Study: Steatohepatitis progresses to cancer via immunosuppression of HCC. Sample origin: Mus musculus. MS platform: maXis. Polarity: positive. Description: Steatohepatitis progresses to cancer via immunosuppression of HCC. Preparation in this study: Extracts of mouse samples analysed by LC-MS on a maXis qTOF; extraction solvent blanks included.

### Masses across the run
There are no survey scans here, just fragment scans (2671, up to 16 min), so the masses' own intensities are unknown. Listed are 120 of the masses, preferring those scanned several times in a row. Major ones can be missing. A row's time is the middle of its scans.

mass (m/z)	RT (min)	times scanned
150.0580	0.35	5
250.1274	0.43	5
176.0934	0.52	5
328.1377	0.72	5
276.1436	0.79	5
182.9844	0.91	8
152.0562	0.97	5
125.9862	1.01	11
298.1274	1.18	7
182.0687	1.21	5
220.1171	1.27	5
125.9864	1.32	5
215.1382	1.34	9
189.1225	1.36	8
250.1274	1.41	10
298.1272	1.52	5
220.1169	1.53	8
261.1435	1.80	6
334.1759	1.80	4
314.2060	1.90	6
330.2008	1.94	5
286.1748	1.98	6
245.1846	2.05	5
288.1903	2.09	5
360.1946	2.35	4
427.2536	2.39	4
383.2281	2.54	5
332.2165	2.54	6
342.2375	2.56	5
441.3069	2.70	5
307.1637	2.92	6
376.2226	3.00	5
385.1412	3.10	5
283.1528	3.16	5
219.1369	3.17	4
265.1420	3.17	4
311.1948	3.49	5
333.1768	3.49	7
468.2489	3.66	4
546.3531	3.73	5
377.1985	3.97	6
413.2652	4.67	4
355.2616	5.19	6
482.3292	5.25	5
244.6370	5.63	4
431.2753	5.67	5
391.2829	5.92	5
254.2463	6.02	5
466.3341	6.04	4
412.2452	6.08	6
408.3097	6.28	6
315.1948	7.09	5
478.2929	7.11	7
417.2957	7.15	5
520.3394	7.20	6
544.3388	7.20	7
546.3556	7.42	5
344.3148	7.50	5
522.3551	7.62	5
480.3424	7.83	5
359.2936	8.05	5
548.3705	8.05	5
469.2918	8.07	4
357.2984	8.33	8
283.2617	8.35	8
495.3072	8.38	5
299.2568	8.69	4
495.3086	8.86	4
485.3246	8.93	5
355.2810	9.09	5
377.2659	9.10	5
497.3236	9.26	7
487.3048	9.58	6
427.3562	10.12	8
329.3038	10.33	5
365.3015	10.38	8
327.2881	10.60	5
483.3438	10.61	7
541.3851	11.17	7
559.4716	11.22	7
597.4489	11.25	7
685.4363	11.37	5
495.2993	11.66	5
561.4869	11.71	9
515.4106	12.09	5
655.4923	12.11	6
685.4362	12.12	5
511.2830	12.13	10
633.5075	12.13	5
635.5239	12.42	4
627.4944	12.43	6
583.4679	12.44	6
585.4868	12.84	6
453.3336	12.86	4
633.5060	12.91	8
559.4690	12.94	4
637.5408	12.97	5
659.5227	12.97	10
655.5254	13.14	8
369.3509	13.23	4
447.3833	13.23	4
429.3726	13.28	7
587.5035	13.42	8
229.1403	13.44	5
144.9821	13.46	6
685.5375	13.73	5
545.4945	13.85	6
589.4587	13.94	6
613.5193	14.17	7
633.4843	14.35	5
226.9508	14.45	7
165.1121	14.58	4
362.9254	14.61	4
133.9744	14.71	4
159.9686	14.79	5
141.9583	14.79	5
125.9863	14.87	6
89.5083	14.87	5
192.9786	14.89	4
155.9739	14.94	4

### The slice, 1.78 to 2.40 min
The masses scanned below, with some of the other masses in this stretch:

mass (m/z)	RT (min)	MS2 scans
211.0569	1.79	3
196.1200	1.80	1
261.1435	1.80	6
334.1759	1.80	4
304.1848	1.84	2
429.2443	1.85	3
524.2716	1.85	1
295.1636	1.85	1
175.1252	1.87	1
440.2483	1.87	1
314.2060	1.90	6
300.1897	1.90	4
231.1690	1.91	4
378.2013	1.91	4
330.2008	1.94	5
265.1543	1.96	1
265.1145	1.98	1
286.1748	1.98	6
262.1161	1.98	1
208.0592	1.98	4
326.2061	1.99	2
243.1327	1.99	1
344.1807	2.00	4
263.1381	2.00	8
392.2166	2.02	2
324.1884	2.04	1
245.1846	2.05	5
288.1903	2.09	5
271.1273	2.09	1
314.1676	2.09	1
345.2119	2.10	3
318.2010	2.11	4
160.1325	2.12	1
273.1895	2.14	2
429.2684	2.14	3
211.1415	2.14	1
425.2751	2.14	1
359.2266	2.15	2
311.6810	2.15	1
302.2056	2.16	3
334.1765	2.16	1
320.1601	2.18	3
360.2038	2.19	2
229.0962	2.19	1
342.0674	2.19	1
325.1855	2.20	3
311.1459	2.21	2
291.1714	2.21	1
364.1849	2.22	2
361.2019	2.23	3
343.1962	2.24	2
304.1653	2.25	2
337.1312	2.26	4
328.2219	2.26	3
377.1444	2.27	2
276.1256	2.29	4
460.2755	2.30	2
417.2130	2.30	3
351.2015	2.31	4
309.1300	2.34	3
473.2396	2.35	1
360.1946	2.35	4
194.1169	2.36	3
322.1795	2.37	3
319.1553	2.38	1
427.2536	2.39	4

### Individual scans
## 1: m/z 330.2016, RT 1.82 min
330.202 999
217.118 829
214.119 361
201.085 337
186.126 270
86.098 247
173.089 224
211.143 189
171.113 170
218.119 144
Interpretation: Best ion formula, uncertain: C15H28N3O5+.
Candidates for C15H27N3O5 [M+H]+, with the chance of each: Leu-Pro-Thr, CC(C)CC(N)C(=O)N1CCCC1C(=O)NC(C(=O)O)C(C)O 0.21 | Ile-Pro-Thr, CCC(C)C(N)C(=O)N1CCCC1C(=O)NC(C(=O)O)C(C)O 0.11 | Ile-Thr-Pro, CCC(C)C(N)C(=O)NC(C(=O)N1CCCC1C(=O)O)C(C)O 0.05 | other 0.63
Annotated peaks: 171.113 C8H15N2O2+ | 186.126 C13H16N+ | 201.085 C8H13N2O4+ | 211.143 C11H19N2O2+ | 214.119 C9H16N3O3+ | 217.118 C9H17N2O4+ | 330.202 precursor

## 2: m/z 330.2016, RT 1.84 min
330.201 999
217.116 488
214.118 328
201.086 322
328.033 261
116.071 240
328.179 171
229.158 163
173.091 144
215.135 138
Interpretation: C15H28N3O5+; most likely C15H27N3O5 as [M+H]+. No structure assigned. A better scan would help confirm this.
Candidates for C15H27N3O5 [M+H]+, with the chance of each: Thr-Pro-Ile, CCC(C)C(NC(=O)C1CCCN1C(=O)C(N)C(C)O)C(=O)O 0.17 | Ile-Pro-Thr, CCC(C)C(N)C(=O)N1CCCC1C(=O)NC(C(=O)O)C(C)O 0.15 | Leu-Pro-Thr, CC(C)CC(N)C(=O)N1CCCC1C(=O)NC(C(=O)O)C(C)O 0.09 | Thr-Pro-Leu, CC(C)CC(NC(=O)C1CCCN1C(=O)C(N)C(C)O)C(=O)O 0.05 | other 0.54
Annotated peaks: 116.071 C5H10NO2+ | 173.091 C7H13N2O3+ | 201.086 C8H13N2O4+ | 214.118 C9H16N3O3+ | 217.116 C9H17N2O4+ | 330.201 precursor

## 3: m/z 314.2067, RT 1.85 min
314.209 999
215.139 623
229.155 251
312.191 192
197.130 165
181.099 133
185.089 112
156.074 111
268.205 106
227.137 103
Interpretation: Best ion formula, uncertain: C15H28N3O4+.
Candidates for C15H27N3O4 [M+H]+, with the chance of each: Val-Pro-Val, CC(C)C(N)C(=O)N1CCCC1C(=O)NC(C(=O)O)C(C)C 0.17 | other 0.83
Annotated peaks: 181.099 C14H13+ | 215.139 C10H19N2O3+ | 227.137 C11H19N2O3+ | 229.155 C11H21N2O3+ | 314.209 precursor

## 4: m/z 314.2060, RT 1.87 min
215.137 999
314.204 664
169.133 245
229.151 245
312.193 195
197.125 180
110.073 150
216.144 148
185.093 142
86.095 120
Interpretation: C15H28N3O4+; most likely C15H27N3O4 as [M+H]+. No structure assigned. A better scan would help confirm this.
Annotated peaks: 86.095 C5H12N+ | 169.133 C9H17N2O+ | 185.093 C8H13N2O3+ | 215.137 C10H19N2O3+ | 314.204 precursor

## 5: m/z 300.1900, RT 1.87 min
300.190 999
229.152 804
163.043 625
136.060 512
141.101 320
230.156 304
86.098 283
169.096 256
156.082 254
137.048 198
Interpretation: C14H26N3O4+; most likely C14H25N3O4 as [M+H]+. No structure assigned. A better scan would help confirm this.
Candidates for C14H25N3O4 [M+H]+, with the chance of each: Ala-Pro-Ile, CCC(C)C(NC(=O)C1CCCN1C(=O)C(C)N)C(=O)O 0.09 | Ala-Pro-Leu, CC(C)CC(NC(=O)C1CCCN1C(=O)C(C)N)C(=O)O 0.04 | other 0.87
Annotated peaks: 86.098 C5H12N+ | 136.060 C4H10NO4+ | 141.101 C7H13N2O+ | 156.082 C11H10N+ | 169.096 C8H13N2O2+ | 229.152 C11H21N2O3+ | 300.190 precursor

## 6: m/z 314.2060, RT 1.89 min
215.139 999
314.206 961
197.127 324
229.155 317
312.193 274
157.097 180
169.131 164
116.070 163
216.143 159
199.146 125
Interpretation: C15H28N3O4+; most likely C15H27N3O4 as [M+H]+. No structure assigned. A better scan would help confirm this.
Annotated peaks: 116.070 C5H10NO2+ | 157.097 C7H13N2O2+ | 169.131 C9H17N2O+ | 197.127 C10H17N2O2+ | 199.146 C10H19N2O2+ | 215.139 C10H19N2O3+ | 229.155 C11H21N2O3+ | 314.206 precursor

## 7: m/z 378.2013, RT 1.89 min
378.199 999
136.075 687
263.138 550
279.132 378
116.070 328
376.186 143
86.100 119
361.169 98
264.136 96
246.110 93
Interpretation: Tentatively Val-Tyr-Pro, CC(C)C(N)C(=O)NC(Cc1ccc(O)cc1)C(=O)N1CCCC1C(=O)O or a related isomer (C19H27N3O5, [M+H]+). Class: Carboxylic acids and derivatives.
Candidates for C19H27N3O5 [M+H]+, with the chance of each: Val-Tyr-Pro, CC(C)C(N)C(=O)NC(Cc1ccc(O)cc1)C(=O)N1CCCC1C(=O)O 0.13 | NCCCCC(=O)NC(Cc1ccc(O)cc1)C(=O)N1CCCC1C(=O)O (in silico) 0.11 | Tyr-Val-Pro, CC(C)C(NC(=O)C(N)Cc1ccc(O)cc1)C(=O)N1CCCC1C(=O)O 0.07 | other 0.69
Annotated peaks: 116.070 C5H10NO2+ | 136.075 C8H10NO+ | 263.138 C14H19N2O3+ | 279.132 C14H19N2O4+ | 378.199 precursor

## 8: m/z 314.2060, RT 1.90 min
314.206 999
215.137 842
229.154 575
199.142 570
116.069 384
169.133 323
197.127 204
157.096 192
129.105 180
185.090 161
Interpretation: The ion is C15H28N3O4+. A better scan would help confirm this.
Annotated peaks: 116.069 C5H10NO2+ | 157.096 C7H13N2O2+ | 169.133 C9H17N2O+ | 185.090 C8H13N2O3+ | 197.127 C10H17N2O2+ | 199.142 C10H19N2O2+ | 215.137 C10H19N2O3+ | 229.154 C11H21N2O3+ | 314.206 precursor

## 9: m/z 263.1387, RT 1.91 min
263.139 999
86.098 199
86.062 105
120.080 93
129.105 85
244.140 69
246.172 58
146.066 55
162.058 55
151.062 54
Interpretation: Best ion formula, uncertain: C11H23N2O3S+. A better scan would help confirm this.

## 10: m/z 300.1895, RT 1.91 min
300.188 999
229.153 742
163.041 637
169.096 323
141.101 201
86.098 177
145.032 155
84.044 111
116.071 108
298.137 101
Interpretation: Best ion formula, uncertain: C14H26N3O4+.
Candidates for C14H25N3O4 [M+H]+, with the chance of each: Ala-Pro-Ile, CCC(C)C(NC(=O)C1CCCN1C(=O)C(C)N)C(=O)O 0.25 | Ala-Pro-Leu, CC(C)CC(NC(=O)C1CCCN1C(=O)C(C)N)C(=O)O 0.12 | other 0.63
Annotated peaks: 84.044 C4H6NO+ | 86.098 C5H12N+ | 116.071 C5H10NO2+ | 141.101 C7H13N2O+ | 169.096 C8H13N2O2+ | 229.153 C11H21N2O3+ | 300.188 precursor

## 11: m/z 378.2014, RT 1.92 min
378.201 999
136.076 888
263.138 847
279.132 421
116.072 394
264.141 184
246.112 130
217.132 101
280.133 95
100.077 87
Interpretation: Tentatively Val-Tyr-Pro, CC(C)C(N)C(=O)NC(Cc1ccc(O)cc1)C(=O)N1CCCC1C(=O)O or a related isomer (C19H27N3O5, [M+H]+).
Candidates for C19H27N3O5 [M+H]+, with the chance of each: Val-Tyr-Pro, CC(C)C(N)C(=O)NC(Cc1ccc(O)cc1)C(=O)N1CCCC1C(=O)O 0.13 | NCCCCC(=O)NC(Cc1ccc(O)cc1)C(=O)N1CCCC1C(=O)O (in silico) 0.11 | Tyr-Val-Pro, CC(C)C(NC(=O)C(N)Cc1ccc(O)cc1)C(=O)N1CCCC1C(=O)O 0.07 | other 0.69
Annotated peaks: 100.077 C5H10NO+ | 116.072 C5H10NO2+ | 136.076 C8H10NO+ | 217.132 C13H17N2O+ | 246.112 C14H16NO3+ | 263.138 C14H19N2O3+ | 279.132 C14H19N2O4+ | 378.201 precursor

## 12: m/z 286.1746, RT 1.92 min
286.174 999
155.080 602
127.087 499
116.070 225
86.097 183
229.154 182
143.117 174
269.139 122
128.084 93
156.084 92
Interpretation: C13H24N3O4+; most likely C13H23N3O4 as [M+H]+. No structure assigned. A better scan would help confirm this.
Candidates for C13H23N3O4 [M+H]+, with the chance of each: Gly-Leu-Pro, CC(C)CC(NC(=O)CN)C(=O)N1CCCC1C(=O)O 0.05 | CC(C)CC(N)C(=O)NCC(=O)N1CCCC1C(=O)O 0.03 | Gly-Ile-Pro, CCC(C)C(NC(=O)CN)C(=O)N1CCCC1C(=O)O 0.03 | other 0.89
Annotated peaks: 86.097 C5H12N+ | 116.070 C5H10NO2+ | 127.087 C6H11N2O+ | 143.117 C7H15N2O+ | 155.080 C7H11N2O2+ | 229.154 C11H21N2O3+ | 286.174 precursor

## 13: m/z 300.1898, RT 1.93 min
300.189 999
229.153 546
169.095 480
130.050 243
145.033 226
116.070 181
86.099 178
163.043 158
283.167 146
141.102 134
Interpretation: Best ion formula, uncertain: C14H26N3O4+. A better scan would help confirm this.

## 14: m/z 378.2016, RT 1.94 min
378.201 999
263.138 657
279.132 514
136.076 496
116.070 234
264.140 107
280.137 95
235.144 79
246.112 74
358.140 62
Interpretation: Tentatively Val-Tyr-Pro, CC(C)C(N)C(=O)NC(Cc1ccc(O)cc1)C(=O)N1CCCC1C(=O)O or a related isomer (C19H27N3O5, [M+H]+).
Candidates for C19H27N3O5 [M+H]+, with the chance of each: Val-Tyr-Pro, CC(C)C(N)C(=O)NC(Cc1ccc(O)cc1)C(=O)N1CCCC1C(=O)O 0.13 | NCCCCC(=O)NC(Cc1ccc(O)cc1)C(=O)N1CCCC1C(=O)O (in silico) 0.11 | Tyr-Val-Pro, CC(C)C(NC(=O)C(N)Cc1ccc(O)cc1)C(=O)N1CCCC1C(=O)O 0.07 | other 0.69
Annotated peaks: 116.070 C5H10NO2+ | 136.076 C8H10NO+ | 235.144 C13H19N2O2+ | 246.112 C14H16NO3+ | 263.138 C14H19N2O3+ | 279.132 C14H19N2O4+ | 378.201 precursor

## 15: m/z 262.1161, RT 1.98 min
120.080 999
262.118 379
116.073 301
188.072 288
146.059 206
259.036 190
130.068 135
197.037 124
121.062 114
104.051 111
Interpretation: Tentatively Glycyl-tryptophan, NCC(=O)NC(Cc1c[nH]c2ccccc12)C(=O)O or a related isomer (C13H15N3O3, [M+H]+). A better scan would help confirm this.
Annotated peaks: 104.051 C7H6N+ | 120.080 C8H10N+ | 121.062 C3H9N2O3+ | 146.059 C9H8NO+ | 188.072 C11H10NO2+ | 262.118 precursor

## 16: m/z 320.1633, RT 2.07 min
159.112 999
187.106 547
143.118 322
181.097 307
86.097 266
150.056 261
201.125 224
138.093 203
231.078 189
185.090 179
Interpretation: Fragments with one fitting formula: 86.097 C5H12N+. No formula scored well. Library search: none.

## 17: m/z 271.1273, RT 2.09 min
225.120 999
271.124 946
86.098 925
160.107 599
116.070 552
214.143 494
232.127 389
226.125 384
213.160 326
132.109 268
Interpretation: Fragments with one fitting formula: 116.070 C5H10NO2+, 86.098 C5H12N+. No formula scored well. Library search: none.

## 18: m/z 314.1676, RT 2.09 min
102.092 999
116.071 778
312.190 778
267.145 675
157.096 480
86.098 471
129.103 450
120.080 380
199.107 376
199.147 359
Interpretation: Fragments with one fitting formula: 116.071 C5H10NO2+, 86.098 C5H12N+. No formula scored well. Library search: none.

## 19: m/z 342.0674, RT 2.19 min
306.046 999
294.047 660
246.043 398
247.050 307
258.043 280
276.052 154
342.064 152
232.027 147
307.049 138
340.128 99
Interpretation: Neutral losses: 2 H2O to 306.046. No formula scored well. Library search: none.

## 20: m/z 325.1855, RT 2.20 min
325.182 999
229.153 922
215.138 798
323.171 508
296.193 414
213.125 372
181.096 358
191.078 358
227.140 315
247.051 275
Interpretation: Ranked ion formulas (unconfirmed): C15H25N4O4+, score 0.10. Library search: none.

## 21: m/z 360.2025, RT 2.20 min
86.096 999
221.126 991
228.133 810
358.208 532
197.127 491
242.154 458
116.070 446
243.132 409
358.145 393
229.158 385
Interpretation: Fragments with one fitting formula: 116.070 C5H10NO2+, 86.096 C5H12N+. No formula scored well. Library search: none.

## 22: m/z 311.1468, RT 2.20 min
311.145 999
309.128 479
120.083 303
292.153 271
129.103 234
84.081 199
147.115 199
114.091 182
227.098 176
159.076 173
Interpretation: Fragments with one fitting formula: 84.081 C5H10N+. No formula scored well. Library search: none.

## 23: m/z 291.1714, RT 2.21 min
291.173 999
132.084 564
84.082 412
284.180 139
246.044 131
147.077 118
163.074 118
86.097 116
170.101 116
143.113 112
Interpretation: Best ion formula, uncertain: C13H27N2O3S+. A better scan would help confirm this.

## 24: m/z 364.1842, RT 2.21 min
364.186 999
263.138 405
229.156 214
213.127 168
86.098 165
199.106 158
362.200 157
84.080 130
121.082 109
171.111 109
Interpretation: Best ion formula, uncertain: C18H26N3O5+. A better scan would help confirm this.
Annotated peaks: 84.080 C5H10N+ | 171.111 C8H15N2O2+ | 199.106 C9H15N2O3+ | 213.127 C15H17O+ | 263.138 C14H19N2O3+ | 364.186 precursor

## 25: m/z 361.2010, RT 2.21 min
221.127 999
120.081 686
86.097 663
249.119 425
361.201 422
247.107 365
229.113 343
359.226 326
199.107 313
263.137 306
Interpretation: Fragments with one fitting formula: 120.081 C8H10N+, 86.097 C5H12N+. No formula scored well. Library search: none.

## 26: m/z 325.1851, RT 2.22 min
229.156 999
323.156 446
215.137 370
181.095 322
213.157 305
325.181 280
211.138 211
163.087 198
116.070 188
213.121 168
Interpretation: Fragments with one fitting formula: 116.070 C5H10NO2+. No formula scored well. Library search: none.

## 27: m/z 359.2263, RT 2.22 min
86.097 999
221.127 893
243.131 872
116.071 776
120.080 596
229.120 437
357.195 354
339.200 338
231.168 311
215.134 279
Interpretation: C16H31N4O5+; most likely C16H30N4O5 as [M+H]+. No structure assigned. A better scan would help confirm this.
Annotated peaks: 86.097 C5H12N+ | 116.071 C5H10NO2+ | 120.080 C8H10N+ | 231.168 C11H23N2O3+ | 243.131 C11H19N2O4+

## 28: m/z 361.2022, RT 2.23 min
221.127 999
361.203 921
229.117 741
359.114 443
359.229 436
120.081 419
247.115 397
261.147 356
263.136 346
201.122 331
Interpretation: Fragments with one fitting formula: 120.081 C8H10N+. No formula scored well. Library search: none.

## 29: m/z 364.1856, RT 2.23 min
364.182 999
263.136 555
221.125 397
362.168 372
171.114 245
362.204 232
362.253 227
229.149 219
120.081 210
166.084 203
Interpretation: Best ion formula, uncertain: C16H27N3NaO5+. Another ion of the same compound would help confirm this.
Annotated peaks: 120.081 C8H10N+ | 166.084 C7H13NNaO2+ | 221.125 C10H18N2NaO2+ | 364.182 precursor

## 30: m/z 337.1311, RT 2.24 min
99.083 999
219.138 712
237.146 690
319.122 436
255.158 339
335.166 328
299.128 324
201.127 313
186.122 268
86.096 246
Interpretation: Neutral losses: H2O to 319.122. Fragments with one fitting formula: 86.096 C5H12N+. No formula scored well. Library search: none.

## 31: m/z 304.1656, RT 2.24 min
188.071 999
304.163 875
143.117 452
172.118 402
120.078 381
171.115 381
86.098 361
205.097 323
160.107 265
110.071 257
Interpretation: Tentatively Val-trp, CC(C)C(N)C(=O)NC(Cc1c[nH]c2ccccc12)C(=O)O or a related isomer (C16H21N3O3, [M+H]+). A better scan would help confirm this.
Candidates for C16H21N3O3 [M+H]+, with the chance of each: Val-trp, CC(C)C(N)C(=O)NC(Cc1c[nH]c2ccccc12)C(=O)O 0.23 | 2-(2-aminopentanoylamino)-3-(1H-indol-3-yl)propanoic acid, CCCC(N)C(=O)NC(Cc1c[nH]c2ccccc12)C(=O)O 0.16 | tryptophylvaline, CC(C)C(NC(=O)C(N)Cc1c[nH]c2ccccc12)C(=O)O 0.03 | other 0.58
Annotated peaks: 110.071 C5H8N3+ | 143.117 C7H15N2O+ | 160.107 C6H14N3O2+ | 171.115 C13H15+ | 188.071 C11H10NO2+ | 205.097 C11H13N2O2+ | 304.163 precursor

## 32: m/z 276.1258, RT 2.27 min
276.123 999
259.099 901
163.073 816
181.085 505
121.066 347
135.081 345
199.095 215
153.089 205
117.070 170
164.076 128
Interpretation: Best ion formula, uncertain: C12H22NO4S+.
Annotated peaks: 117.070 C9H9+ | 121.066 C8H9O+ | 135.081 C9H11O+ | 153.089 C9H13O2+ | 181.085 C10H13O3+ | 199.095 C10H15O4+ | 259.099 C12H19O4S+ | 276.123 precursor

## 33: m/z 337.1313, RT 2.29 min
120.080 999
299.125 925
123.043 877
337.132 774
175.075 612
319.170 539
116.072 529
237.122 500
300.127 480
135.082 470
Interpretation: Fragments with one fitting formula: 116.072 C5H10NO2+. Ranked ion formulas (unconfirmed): C17H22ClN2O3+, score 0.14. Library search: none.

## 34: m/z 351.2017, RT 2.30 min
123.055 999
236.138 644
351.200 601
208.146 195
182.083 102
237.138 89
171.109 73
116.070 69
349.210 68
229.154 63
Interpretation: C17H27N4O4+; most likely C17H26N4O4 as [M+H]+. No structure assigned.
Annotated peaks: 116.070 C5H10NO2+ | 123.055 C6H7N2O+ | 229.154 C11H21N2O3+ | 236.138 C12H18N3O2+ | 237.138 C16H17N2+ | 351.200 precursor

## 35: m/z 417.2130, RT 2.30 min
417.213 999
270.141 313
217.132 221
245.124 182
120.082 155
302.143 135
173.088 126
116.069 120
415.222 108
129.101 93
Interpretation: Best ion formula, uncertain: C21H29N4O5+.
Candidates for C21H28N4O5 [M+H]+, with the chance of each: NC(Cc1ccccc1)C(=O)N1CCCC1C(=O)NCC(=O)N1CCCC1C(=O)O 0.31 | O=C(O)CNC(=O)C1CCCN1C(=O)C(Cc1ccccc1)NC(=O)C1CCCN1 0.08 | other 0.61
Annotated peaks: 120.082 C8H10N+ | 129.101 C6H13N2O+ | 217.132 C13H17N2O+ | 245.124 C9H17N4O4+ | 417.213 precursor

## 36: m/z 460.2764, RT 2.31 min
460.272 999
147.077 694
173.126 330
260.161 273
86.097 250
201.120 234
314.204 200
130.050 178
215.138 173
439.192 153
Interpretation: C20H38N5O7+; most likely C20H37N5O7 as [M+H]+. No structure assigned. A better scan would help confirm this.
Annotated peaks: 86.097 C5H12N+ | 130.050 C5H8NO3+ | 147.077 C5H11N2O3+ | 215.138 C10H19N2O3+ | 260.161 C11H22N3O4+ | 460.272 precursor

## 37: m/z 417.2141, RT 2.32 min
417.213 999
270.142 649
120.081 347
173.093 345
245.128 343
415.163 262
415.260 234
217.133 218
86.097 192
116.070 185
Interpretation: Tentatively NC(Cc1ccccc1)C(=O)N1CCCC1C(=O)NCC(=O)N1CCCC1C(=O)O or a related isomer (C21H28N4O5, [M+H]+). A better scan would help confirm this.
Annotated peaks: 86.097 C5H12N+ | 116.070 C5H10NO2+ | 120.081 C8H10N+ | 173.093 C7H13N2O3+ | 217.133 C13H17N2O+ | 245.128 C14H17N2O2+ | 270.142 C12H20N3O4+ | 417.213 precursor

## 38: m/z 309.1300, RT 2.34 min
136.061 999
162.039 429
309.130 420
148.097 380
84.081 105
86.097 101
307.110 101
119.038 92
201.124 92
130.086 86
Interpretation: Best ion formula, uncertain: C12H17N6O4+.
Annotated peaks: 84.081 C5H10N+ | 86.097 C5H12N+ | 130.086 C6H12NO2+ | 148.097 C6H14NO3+ | 162.039 C6H4N5O+ | 309.130 precursor

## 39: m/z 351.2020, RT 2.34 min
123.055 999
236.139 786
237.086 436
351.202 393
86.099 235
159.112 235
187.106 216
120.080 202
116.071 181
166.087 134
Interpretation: C17H27N4O4+; most likely C17H26N4O4 as [M+H]+. No structure assigned. A better scan would help confirm this.
Annotated peaks: 116.071 C5H10NO2+ | 120.080 C8H10N+ | 123.055 C6H7N2O+ | 159.112 C7H15N2O2+ | 166.087 C9H12NO2+ | 187.106 C8H15N2O3+ | 236.139 C12H18N3O2+ | 237.086 C11H13N2O4+ | 351.202 precursor

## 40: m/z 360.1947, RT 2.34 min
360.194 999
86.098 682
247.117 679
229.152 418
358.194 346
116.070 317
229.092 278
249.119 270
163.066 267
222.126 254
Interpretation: Best ion formula, uncertain: C19H26N3O4+. A better scan would help confirm this.
Candidates for C19H25N3O4 [M+H]+, with the chance of each: Pro-Phe-Pro, O=C(NC(Cc1ccccc1)C(=O)N1CCCC1C(=O)O)C1CCCN1 0.28 | other 0.72
Annotated peaks: 86.098 C5H12N+ | 116.070 C5H10NO2+ | 222.126 C16H16N+ | 229.152 C11H21N2O3+ | 360.194 precursor

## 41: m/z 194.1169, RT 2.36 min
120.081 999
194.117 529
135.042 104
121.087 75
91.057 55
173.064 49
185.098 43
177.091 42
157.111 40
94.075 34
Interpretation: C11H16NO2+; most likely C11H15NO2 as [M+H]+. No structure assigned. A better scan would help confirm this.
Candidates for C11H15NO2 [M+H]+, with the chance of each: Ethyl L-phenylalanate, CCOC(=O)C(N)Cc1ccccc1 0.16 | other 0.84
Annotated peaks: 120.081 C8H10N+ | 135.042 C8H7O2+ | 177.091 C11H13O2+ | 194.117 precursor

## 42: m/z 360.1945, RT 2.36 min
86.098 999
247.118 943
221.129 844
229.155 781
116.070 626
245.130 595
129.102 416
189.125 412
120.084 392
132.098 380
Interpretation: Best ion formula, uncertain: C19H26N3O4+. A better scan would help confirm this.
Candidates for C19H25N3O4 [M+H]+, with the chance of each: Pro-Phe-Pro, O=C(NC(Cc1ccccc1)C(=O)N1CCCC1C(=O)O)C1CCCN1 0.24 | other 0.76
Annotated peaks: 116.070 C5H10NO2+ | 129.102 C6H13N2O+ | 189.125 C8H17N2O3+ | 221.129 C12H17N2O2+ | 229.155 C11H21N2O3+ | 245.130 C14H17N2O2+

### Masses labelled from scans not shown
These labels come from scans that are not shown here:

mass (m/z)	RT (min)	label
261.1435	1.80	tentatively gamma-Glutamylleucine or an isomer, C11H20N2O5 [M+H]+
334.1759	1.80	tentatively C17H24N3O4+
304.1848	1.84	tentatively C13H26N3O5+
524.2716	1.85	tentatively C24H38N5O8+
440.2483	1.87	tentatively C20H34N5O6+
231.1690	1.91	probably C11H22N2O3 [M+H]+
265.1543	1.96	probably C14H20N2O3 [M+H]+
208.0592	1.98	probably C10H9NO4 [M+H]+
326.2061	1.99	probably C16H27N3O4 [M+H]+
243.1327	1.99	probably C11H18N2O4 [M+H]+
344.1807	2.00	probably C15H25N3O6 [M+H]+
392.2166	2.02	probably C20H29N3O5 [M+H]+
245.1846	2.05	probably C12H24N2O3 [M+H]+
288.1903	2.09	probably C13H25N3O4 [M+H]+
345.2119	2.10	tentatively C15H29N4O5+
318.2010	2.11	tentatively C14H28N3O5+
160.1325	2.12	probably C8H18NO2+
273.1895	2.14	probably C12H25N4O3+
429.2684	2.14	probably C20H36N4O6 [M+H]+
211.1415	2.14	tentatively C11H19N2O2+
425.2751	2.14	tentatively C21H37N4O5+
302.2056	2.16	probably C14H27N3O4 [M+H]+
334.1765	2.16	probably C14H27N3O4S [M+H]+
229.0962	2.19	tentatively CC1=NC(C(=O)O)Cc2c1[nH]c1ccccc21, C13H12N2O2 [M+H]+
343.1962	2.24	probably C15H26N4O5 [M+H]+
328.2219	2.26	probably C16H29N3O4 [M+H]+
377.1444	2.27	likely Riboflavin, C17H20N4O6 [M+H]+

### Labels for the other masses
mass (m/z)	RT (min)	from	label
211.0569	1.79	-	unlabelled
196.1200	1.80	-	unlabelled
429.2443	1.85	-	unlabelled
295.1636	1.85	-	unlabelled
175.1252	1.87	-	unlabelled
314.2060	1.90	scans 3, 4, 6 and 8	probably C15H27N3O4 [M+H]+
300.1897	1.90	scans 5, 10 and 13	probably C14H25N3O4 [M+H]+
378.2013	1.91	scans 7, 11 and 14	tentatively Val-Tyr-Pro or an isomer, C19H27N3O5 [M+H]+
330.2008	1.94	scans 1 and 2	probably C15H27N3O5 [M+H]+
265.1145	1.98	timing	probably [M+Na]+ of the molecule that gives 243.1327 (C11H18N2O4)
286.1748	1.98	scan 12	probably C13H23N3O4 [M+H]+
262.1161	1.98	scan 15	tentatively Glycyl-tryptophan or an isomer, C13H15N3O3 [M+H]+
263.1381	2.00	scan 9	tentatively C11H23N2O3S+
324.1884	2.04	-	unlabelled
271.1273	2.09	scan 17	unlabelled
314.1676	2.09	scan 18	unlabelled
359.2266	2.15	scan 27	probably C16H30N4O5 [M+H]+
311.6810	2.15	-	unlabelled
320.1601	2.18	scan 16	unlabelled
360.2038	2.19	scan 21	unlabelled
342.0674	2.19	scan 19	unlabelled
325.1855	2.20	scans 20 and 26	unlabelled
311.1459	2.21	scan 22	unlabelled
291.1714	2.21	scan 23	tentatively C13H27N2O3S+
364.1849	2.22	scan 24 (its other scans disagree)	tentatively C18H26N3O5+
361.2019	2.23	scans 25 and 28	unlabelled
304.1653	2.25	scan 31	tentatively Val-trp or an isomer, C16H21N3O3 [M+H]+
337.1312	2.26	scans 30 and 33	unlabelled
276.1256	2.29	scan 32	tentatively C12H22NO4S+
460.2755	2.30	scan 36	probably C20H37N5O7 [M+H]+
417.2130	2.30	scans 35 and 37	tentatively NC(Cc1ccccc1)C(=O)N1CCCC1C(=O)NCC(=O)N1CCCC1C(=O)O or an isomer, C21H28N4O5 [M+H]+
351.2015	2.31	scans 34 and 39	probably C17H26N4O4 [M+H]+
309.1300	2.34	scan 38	tentatively C12H17N6O4+
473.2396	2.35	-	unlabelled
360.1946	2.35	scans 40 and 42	tentatively C19H26N3O4+
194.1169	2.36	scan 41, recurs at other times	probably C11H15NO2 [M+H]+ (perhaps background, or a peak's tail)
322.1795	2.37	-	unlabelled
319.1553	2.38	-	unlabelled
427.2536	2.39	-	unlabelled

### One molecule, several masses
- At 1.99 min, 2 masses probably come from one molecule, C11H18N2O4: 243.1327 [M+H]+ and 265.1145 [M+Na]+.